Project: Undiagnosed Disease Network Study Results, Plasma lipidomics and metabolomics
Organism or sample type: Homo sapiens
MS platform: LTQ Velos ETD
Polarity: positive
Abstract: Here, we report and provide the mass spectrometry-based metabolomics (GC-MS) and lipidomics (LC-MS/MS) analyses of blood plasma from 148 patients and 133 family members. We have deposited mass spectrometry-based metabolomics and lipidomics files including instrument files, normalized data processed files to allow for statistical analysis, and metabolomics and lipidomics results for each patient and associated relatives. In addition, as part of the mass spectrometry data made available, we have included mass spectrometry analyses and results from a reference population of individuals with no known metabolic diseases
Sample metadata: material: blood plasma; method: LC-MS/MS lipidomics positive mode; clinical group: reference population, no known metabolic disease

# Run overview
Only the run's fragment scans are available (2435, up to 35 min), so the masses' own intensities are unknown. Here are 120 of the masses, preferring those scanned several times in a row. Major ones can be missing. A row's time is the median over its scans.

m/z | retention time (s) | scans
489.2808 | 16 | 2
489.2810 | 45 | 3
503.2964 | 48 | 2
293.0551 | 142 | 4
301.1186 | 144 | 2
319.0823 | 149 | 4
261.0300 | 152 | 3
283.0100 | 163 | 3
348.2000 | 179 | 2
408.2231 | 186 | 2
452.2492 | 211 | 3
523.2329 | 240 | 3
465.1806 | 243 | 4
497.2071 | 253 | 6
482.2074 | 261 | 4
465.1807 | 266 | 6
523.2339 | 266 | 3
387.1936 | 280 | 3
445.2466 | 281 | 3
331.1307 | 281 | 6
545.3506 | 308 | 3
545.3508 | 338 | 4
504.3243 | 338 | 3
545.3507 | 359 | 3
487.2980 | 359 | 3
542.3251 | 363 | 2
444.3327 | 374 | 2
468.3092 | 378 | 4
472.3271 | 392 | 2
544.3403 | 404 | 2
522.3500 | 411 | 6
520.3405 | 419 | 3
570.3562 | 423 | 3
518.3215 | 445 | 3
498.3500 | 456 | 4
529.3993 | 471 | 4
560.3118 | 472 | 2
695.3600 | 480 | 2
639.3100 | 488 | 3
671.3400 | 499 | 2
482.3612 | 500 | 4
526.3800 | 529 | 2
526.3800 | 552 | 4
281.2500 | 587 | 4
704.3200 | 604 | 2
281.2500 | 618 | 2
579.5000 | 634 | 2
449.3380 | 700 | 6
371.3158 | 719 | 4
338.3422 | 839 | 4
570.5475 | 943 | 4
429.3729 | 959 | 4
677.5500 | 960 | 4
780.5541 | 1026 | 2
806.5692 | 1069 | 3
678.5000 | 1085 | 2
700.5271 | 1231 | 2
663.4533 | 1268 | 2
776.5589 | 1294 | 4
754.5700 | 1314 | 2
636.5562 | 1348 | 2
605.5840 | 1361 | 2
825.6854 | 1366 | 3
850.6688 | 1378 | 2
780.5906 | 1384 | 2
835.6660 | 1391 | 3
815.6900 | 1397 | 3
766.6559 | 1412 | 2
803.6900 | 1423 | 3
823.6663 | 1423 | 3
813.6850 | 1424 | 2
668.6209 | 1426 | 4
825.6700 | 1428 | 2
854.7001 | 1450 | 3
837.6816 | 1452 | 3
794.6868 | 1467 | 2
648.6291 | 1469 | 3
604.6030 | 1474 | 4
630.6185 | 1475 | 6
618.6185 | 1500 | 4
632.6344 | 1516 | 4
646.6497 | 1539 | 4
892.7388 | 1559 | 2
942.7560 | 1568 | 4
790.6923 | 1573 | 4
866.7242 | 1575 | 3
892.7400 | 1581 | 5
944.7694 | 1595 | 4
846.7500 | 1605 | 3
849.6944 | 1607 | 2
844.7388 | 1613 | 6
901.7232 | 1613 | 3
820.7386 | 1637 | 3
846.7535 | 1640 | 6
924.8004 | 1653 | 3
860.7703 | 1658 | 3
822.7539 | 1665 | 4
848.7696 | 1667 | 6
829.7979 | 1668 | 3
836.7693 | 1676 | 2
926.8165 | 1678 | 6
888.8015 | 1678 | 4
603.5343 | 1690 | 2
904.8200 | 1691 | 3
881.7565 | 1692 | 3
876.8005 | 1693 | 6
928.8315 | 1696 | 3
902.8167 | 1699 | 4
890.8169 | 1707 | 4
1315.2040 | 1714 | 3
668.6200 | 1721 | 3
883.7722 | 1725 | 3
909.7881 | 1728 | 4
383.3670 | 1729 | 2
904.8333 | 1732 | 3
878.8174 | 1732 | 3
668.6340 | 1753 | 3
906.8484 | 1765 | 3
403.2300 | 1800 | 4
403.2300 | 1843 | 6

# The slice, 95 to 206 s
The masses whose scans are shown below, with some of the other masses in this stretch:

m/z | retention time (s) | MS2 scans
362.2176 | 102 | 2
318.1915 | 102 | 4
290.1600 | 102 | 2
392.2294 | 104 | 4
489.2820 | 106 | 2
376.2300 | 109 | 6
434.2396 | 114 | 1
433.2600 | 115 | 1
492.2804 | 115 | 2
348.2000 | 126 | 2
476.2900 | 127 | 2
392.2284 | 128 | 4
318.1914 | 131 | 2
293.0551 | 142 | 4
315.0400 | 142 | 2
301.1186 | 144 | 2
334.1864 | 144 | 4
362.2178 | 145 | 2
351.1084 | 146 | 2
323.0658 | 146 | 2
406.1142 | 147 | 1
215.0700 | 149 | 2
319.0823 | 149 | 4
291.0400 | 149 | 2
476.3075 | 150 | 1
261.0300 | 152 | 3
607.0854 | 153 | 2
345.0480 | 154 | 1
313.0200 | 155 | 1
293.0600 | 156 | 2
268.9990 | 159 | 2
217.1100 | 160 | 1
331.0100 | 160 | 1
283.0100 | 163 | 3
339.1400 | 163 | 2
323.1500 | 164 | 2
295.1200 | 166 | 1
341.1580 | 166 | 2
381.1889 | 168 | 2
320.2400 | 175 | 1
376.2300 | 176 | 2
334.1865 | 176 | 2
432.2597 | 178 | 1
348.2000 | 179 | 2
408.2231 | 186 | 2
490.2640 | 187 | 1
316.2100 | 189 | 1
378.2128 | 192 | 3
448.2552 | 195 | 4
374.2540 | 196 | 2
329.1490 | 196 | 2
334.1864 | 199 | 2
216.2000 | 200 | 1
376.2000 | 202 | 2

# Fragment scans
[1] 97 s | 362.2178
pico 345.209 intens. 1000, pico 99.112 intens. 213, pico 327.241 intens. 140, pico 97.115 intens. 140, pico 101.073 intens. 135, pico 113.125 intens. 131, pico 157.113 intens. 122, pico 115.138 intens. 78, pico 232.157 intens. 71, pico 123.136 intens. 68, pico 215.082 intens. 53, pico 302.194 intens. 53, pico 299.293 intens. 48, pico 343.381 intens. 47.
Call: Ion formula probably C17H32NO7+. This scan alone may not settle the call. Much of the strong signal is not assigned to this ion.

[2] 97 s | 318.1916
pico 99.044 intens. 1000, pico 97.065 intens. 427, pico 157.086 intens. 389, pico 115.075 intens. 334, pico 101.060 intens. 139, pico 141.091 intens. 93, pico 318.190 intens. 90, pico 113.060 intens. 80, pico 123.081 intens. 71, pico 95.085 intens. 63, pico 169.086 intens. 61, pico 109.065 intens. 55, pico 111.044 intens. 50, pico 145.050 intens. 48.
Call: Ion C15H28NO6+, likely [M+NH4]+ of C15H24O6; structure open. Confidence 0.88.
Candidates for C15H24O6 [M+NH4]+, with the chance of each: CC=COC1C(C2COC(C)(C)O2)OC2OC(C)(C)OC21 0.11; none of these 0.89
Peak assignments: 318.190 C15H28NO6+ precursor; 169.086 C9H13O3+; 157.086 C8H13O3+; 145.050 C6H9O4+; 141.091 C8H13O2+; 123.081 C8H11O+; 115.075 C6H11O2+; 113.060 C6H9O2+; 111.044 C6H7O2+; 109.065 C7H9O+; 101.060 C5H9O2+; 99.044 C5H7O2+; 97.065 C6H9O+; 95.085 C7H11+

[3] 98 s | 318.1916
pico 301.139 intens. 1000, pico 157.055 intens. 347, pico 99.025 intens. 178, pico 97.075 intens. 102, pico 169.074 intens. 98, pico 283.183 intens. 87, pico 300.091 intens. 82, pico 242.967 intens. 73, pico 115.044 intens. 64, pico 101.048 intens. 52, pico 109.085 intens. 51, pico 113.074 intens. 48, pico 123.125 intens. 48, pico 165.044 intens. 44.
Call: Ion formula C15H28NO6+; adduct and structure open. This scan alone may not settle the call. Much of the strong signal is not assigned to this ion.

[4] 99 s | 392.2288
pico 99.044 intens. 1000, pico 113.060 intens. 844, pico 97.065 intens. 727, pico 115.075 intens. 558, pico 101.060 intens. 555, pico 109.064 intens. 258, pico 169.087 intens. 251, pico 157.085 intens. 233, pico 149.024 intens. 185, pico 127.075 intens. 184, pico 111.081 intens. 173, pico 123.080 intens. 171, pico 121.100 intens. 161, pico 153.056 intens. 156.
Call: Ion formula probably C18H34NO8+. Confidence 0.64.
Peak assignments: 149.024 C8H5O3+; 127.075 C7H11O2+; 123.080 C8H11O+; 121.100 C9H13+; 115.075 C6H11O2+; 113.060 C6H9O2+; 111.081 C7H11O+; 109.064 C7H9O+; 101.060 C5H9O2+; 99.044 C5H7O2+; 97.065 C6H9O+

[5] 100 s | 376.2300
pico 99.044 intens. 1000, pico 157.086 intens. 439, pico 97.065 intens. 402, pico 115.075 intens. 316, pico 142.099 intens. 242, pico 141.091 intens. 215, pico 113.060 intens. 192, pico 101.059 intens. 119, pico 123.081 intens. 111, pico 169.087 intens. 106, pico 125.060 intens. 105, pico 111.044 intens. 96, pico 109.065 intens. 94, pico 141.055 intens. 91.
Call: Low-mass fragments fit 141.055 C7H9O3+. No confident formula. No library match.

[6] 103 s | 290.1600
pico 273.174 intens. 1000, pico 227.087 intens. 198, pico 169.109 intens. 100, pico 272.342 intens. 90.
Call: Ion formula C13H24NO6+; adduct and structure open. This scan alone may not settle the call. Much of the strong signal is not assigned to this ion.

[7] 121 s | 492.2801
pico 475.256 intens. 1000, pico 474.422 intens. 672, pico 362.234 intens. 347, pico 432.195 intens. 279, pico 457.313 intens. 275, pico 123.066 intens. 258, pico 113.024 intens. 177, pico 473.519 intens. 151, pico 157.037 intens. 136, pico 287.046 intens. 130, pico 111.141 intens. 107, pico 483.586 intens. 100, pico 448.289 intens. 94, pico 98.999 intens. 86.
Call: Ion formula C23H42NO10+; adduct and structure open. This scan alone may not settle the call.

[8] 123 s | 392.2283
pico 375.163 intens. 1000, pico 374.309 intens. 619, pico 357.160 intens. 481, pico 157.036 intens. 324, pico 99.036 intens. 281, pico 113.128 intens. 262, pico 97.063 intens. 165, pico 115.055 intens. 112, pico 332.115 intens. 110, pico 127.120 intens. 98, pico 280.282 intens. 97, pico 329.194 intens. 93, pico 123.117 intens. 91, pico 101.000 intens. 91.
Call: Low-mass fragments fit 123.117 C9H15+, 115.055 C9H7+. No confident formula. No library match.

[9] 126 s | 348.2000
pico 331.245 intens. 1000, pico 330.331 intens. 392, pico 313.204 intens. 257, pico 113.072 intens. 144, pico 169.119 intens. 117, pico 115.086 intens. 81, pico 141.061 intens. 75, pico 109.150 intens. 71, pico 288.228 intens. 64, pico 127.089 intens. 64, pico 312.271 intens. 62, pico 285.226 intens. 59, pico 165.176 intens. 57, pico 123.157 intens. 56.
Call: Ion formula probably C16H30NO7+. This scan alone may not settle the call. Much of the strong signal is not assigned to this ion.

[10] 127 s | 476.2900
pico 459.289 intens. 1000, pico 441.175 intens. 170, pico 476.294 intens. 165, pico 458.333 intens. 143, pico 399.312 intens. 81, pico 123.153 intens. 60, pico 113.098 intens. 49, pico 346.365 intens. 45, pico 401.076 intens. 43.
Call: Ion formula probably C29H38N3O3+. Confidence 0.66.
Candidates for C29H37N3O3 [M+H]+, with the chance of each: CCC1CN2CCc3cc(OC)c(OC)cc3C2CC1CC1NCCc2c1[nH]c1ccc(O)cc21 0.12; none of these 0.88
Peak assignments: 476.294 C29H38N3O3+ precursor; 459.289 C29H37N3O2+•

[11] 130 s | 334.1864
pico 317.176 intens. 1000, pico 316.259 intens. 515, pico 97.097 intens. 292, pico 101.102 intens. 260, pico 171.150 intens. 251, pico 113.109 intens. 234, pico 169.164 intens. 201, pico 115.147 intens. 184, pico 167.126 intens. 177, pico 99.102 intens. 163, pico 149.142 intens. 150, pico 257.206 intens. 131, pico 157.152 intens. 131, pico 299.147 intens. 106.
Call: Ion formula probably C15H28NO7+. This scan alone may not settle the call. Much of the strong signal is not assigned to this ion.

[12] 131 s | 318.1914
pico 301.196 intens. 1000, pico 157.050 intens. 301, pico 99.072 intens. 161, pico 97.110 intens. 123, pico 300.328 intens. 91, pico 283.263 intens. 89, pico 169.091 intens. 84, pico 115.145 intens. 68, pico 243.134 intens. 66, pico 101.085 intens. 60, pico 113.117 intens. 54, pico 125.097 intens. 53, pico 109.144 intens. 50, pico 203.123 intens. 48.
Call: Ion formula C15H28NO6+; adduct and structure open. This scan alone may not settle the call. Much of the strong signal is not assigned to this ion.

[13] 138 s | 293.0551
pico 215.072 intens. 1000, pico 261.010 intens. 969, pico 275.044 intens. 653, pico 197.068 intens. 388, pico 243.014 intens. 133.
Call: Likely inorganic or metal-containing ion. This scan alone may not settle the call. Confidence 0.78.

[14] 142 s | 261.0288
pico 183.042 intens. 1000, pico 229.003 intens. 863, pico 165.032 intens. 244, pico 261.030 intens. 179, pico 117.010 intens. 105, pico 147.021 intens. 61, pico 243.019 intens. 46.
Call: Likely metal adduct ion. Confidence 0.72.

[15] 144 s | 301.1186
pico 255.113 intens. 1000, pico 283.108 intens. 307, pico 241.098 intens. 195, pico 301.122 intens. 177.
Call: Ion C16H17N2O4+, likely [M+H]+ of C16H16N2O4; structure open. Confidence 0.86.
Candidates for C16H16N2O4 [M+H]+, with the chance of each: C=CC1=C(C)C(=CC2=C(C)C(=CCC(=O)O)C(=O)N2)NC1=O (in silico) 0.05; C=CC1=C(C)C(=O)NC1=CC1=C(C)C(=CCC(=O)O)C(=O)N1 (in silico) 0.05; none of these 0.90
Peak assignments: 301.122 C16H17N2O4+ precursor; 283.108 C16H15N2O3+ (loss of H2O); 255.113 C15H15N2O2+ (loss of CH2O2); 241.098 C14H13N2O2+ (loss of C2H4O2)

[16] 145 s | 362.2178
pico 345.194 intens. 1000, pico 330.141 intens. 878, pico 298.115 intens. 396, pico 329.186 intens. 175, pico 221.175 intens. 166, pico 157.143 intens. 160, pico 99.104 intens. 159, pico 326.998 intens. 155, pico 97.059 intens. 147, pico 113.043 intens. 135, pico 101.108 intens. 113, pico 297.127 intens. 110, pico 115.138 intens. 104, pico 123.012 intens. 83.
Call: Ion formula probably C17H32NO7+. This scan alone may not settle the call.

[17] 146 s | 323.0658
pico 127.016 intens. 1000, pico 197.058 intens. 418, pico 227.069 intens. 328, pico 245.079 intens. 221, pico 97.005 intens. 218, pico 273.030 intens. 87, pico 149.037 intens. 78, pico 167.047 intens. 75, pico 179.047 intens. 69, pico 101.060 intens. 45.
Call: Ion formula probably C8H21O9P2+. Confidence 0.63.
Peak assignments: 273.030 C7H15O7P2+; 227.069 C7H16O6P+ (loss of CH5O3P); 197.058 C6H14O5P+; 179.047 C6H12O4P+; 167.047 C5H12O4P+; 149.037 C5H10O3P+; 127.016 C2H8O4P+; 101.060 C5H9O2+; 97.005 CH6O3P+

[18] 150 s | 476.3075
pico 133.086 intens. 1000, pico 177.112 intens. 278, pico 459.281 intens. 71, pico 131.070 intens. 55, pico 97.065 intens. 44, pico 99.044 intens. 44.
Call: Likely decaethylene glycol, OCCOCCOCCOCCOCCOCCOCCOCCOCCOCCO (C20H42O11, [M+NH4]+). Confidence 0.85.
Candidates for C20H42O11 [M+NH4]+, with the chance of each: decaethylene glycol, OCCOCCOCCOCCOCCOCCOCCOCCOCCOCCO 0.85; none of these 0.15
Peak assignments: 459.281 C20H43O11+ (loss of NH3); 177.112 C8H17O4+; 133.086 C6H13O3+; 131.070 C6H11O3+; 99.044 C5H7O2+; 97.065 C6H9O+

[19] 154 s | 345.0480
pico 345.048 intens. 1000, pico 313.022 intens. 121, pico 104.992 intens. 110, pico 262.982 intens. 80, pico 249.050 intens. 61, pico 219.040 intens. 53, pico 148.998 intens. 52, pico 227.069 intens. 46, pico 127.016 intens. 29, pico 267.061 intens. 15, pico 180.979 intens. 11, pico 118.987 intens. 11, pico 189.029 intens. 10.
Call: Neutral losses: CH4O to 313.022. Tentative formulas, best first: C12H14N2O8P+ 0.74. If right, neutral C12H13N2O8P, [M+H]+. If C12H14N2O8P+: fragment formulas: 313.022 C11H10N2O7P+, 249.050 C11H9N2O5+, 219.040 C10H7N2O4+, 189.029 C9H5N2O3+, 127.016 C2H8O4P+. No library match.

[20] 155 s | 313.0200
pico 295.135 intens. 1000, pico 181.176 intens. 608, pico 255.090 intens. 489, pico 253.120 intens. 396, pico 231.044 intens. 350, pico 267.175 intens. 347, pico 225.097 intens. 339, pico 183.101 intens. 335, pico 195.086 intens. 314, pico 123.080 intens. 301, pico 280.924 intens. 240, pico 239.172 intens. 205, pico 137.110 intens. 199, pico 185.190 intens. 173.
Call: No confident formula. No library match.

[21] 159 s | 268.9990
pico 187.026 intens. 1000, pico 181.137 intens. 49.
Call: Ion formula probably C10H7Cl2N4O+. This scan alone may not settle the call. Much of the strong signal is not assigned to this ion.

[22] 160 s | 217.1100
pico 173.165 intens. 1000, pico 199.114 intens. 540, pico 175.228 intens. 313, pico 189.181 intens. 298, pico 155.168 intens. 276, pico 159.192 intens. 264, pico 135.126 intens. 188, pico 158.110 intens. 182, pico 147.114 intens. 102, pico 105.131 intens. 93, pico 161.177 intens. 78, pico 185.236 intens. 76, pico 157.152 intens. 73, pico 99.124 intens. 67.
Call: No confident formula. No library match.

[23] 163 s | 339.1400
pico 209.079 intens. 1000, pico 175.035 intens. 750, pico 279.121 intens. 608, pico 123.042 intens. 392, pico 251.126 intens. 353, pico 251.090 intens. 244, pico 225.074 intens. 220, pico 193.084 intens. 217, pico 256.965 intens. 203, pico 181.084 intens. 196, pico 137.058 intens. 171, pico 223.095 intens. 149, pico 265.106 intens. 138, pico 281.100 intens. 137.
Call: No confident formula. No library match.

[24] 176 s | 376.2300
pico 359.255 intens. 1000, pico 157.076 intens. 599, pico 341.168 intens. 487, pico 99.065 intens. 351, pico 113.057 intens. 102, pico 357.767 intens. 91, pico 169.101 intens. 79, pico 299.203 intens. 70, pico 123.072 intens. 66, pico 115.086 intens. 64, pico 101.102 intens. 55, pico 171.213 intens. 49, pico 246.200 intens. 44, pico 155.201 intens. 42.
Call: Low-mass fragments fit 169.101 C13H13+, 157.076 C10H9N2+, 115.086 C5H11N2O+. No confident formula. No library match.

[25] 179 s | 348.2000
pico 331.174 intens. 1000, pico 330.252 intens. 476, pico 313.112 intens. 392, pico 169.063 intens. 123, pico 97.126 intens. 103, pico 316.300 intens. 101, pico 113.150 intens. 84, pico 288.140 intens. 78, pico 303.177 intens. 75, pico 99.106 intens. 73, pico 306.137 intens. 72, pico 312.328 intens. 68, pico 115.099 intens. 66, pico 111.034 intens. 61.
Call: Ion formula probably C16H30NO7+. This scan alone may not settle the call.

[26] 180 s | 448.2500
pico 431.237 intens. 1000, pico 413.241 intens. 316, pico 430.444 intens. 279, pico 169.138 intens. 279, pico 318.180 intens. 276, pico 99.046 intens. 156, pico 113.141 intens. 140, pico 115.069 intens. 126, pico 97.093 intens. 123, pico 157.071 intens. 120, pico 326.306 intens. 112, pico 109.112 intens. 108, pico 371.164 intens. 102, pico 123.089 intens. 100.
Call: No confident formula. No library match.

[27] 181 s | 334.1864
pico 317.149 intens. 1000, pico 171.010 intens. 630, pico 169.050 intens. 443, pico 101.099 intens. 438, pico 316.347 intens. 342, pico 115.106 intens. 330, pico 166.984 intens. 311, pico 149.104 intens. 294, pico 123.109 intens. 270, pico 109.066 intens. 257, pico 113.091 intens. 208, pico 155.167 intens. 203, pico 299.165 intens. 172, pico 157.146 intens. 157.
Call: Ion formula C15H28NO7+; adduct and structure open. This scan alone may not settle the call.

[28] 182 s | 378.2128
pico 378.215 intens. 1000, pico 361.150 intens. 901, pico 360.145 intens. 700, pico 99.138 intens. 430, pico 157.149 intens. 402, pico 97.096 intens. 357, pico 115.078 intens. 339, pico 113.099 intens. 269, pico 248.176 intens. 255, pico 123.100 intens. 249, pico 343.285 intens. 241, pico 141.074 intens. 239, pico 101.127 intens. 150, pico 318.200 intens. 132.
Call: Ion formula probably C17H32NO8+. This scan alone may not settle the call. Much of the strong signal is not assigned to this ion.

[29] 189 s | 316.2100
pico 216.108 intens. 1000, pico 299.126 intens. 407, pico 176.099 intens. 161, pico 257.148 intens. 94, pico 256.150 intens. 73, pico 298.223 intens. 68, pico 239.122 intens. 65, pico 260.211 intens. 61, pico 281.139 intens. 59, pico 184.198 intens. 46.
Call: Ion formula probably C16H30NO5+. This scan alone may not settle the call.

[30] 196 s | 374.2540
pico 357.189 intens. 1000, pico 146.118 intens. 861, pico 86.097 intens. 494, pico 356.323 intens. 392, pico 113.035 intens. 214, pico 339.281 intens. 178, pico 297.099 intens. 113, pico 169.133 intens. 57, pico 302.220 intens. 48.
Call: Low-mass fragments fit 113.035 C4H5N2O2+, 86.097 C5H12N+. Possible markers: 86.097 (leucine or isoleucine immonium). No confident formula. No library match.

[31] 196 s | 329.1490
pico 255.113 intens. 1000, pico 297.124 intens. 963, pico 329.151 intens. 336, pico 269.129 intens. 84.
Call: Ion C18H21N2O4+, likely [M+H]+ of C18H20N2O4; structure open. Confidence 0.94.
Candidates for C18H20N2O4 [M+H]+, with the chance of each: C=CC1=C(C)C(=O)NC1=Cc1[nH]c(C=O)c(CCC(=O)OC)c1C 0.07; CCC1=C2CCc3c([nH]c(C=O)c3CCC(=O)OC)C=C2NC1=O 0.07; C=CC1=C(C)C(=Cc2[nH]c(C=O)c(CCC(=O)OC)c2C)NC1=O 0.07; none of these 0.79
Peak assignments: 329.151 C18H21N2O4+ precursor; 297.124 C17H17N2O3+ (loss of CH4O); 269.129 C16H17N2O2+ (loss of C2H4O2); 255.113 C15H15N2O2+ (loss of C3H6O2)

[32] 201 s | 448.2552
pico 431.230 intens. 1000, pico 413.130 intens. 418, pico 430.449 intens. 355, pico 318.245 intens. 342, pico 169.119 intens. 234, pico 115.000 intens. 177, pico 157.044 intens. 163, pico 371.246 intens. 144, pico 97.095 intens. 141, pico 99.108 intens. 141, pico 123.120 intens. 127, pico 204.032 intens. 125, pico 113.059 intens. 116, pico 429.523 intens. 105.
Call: Ion formula probably C21H38NO9+. This scan alone may not settle the call.

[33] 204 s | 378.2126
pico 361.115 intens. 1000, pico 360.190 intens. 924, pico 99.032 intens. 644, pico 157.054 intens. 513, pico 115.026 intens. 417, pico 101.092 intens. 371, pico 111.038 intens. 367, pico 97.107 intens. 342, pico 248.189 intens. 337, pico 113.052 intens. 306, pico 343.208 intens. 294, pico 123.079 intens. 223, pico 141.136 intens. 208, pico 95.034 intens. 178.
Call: Low-mass fragments fit 95.034 C3H3N4+. No confident formula. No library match.

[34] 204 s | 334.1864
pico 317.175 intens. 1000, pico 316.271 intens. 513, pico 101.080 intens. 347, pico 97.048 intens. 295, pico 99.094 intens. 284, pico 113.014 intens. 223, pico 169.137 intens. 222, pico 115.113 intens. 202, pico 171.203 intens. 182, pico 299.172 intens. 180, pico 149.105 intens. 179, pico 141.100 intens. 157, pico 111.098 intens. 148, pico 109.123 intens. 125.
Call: Ion formula C15H28NO7+; adduct and structure open. This scan alone may not settle the call.

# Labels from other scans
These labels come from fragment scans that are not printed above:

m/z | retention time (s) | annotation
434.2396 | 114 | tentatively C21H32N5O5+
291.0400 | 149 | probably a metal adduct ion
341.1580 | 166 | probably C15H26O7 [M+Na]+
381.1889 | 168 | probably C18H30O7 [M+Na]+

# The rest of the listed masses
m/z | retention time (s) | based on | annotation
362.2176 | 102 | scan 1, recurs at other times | tentatively C17H32NO7+ (the spectrum may be mixed) (perhaps background, or a peak's tail)
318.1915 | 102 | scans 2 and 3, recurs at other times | probably C15H24O6 [M+NH4]+ (perhaps background, or a peak's tail)
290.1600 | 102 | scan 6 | probably C13H24NO6+ (the spectrum may be mixed)
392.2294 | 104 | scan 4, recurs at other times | tentatively C18H34NO8+ (perhaps background, or a peak's tail)
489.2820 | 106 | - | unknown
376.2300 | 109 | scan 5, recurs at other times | unknown (perhaps background, or a peak's tail)
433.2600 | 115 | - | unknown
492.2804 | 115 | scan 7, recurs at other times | probably C23H42NO10+ (perhaps background, or a peak's tail)
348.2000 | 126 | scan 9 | tentatively C16H30NO7+ (the spectrum may be mixed)
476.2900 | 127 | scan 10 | tentatively C29H38N3O3+
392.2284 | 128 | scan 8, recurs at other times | unknown (perhaps background, or a peak's tail)
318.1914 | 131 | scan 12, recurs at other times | probably C15H28NO6+ (the spectrum may be mixed) (perhaps background, or a peak's tail)
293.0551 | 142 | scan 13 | probably an inorganic or metal-containing ion
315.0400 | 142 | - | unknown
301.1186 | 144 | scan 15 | probably C16H16N2O4 [M+H]+
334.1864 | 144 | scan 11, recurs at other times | tentatively C15H28NO7+ (the spectrum may be mixed) (perhaps background, or a peak's tail)
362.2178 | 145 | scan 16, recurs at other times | tentatively C17H32NO7+ (perhaps background, or a peak's tail)
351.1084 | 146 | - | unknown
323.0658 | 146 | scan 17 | tentatively C8H21O9P2+
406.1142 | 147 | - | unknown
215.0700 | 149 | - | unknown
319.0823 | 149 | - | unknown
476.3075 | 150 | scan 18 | likely decaethylene glycol, C20H42O11 [M+NH4]+, usually a lab contaminant
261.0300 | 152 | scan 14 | probably a metal adduct ion
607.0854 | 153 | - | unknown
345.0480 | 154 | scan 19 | unknown
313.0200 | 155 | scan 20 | unknown
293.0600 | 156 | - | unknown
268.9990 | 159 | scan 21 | tentatively C10H7Cl2N4O+ (the spectrum may be mixed)
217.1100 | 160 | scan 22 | unknown
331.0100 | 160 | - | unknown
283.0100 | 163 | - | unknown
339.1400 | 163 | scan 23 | unknown
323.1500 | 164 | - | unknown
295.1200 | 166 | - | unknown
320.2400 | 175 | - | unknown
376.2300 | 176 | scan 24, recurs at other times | unknown (perhaps background, or a peak's tail)
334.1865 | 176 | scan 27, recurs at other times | probably C15H28NO7+ (perhaps background, or a peak's tail)
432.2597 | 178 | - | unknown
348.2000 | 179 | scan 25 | tentatively C16H30NO7+
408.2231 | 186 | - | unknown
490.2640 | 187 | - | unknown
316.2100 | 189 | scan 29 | tentatively C16H30NO5+
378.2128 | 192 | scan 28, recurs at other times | tentatively C17H32NO8+ (the spectrum may be mixed) (perhaps background, or a peak's tail)
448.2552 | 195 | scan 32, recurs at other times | tentatively C21H38NO9+ (perhaps background, or a peak's tail)
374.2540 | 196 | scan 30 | unknown
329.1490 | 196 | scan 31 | probably C18H20N2O4 [M+H]+
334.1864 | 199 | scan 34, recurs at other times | probably C15H28NO7+ (perhaps background, or a peak's tail)
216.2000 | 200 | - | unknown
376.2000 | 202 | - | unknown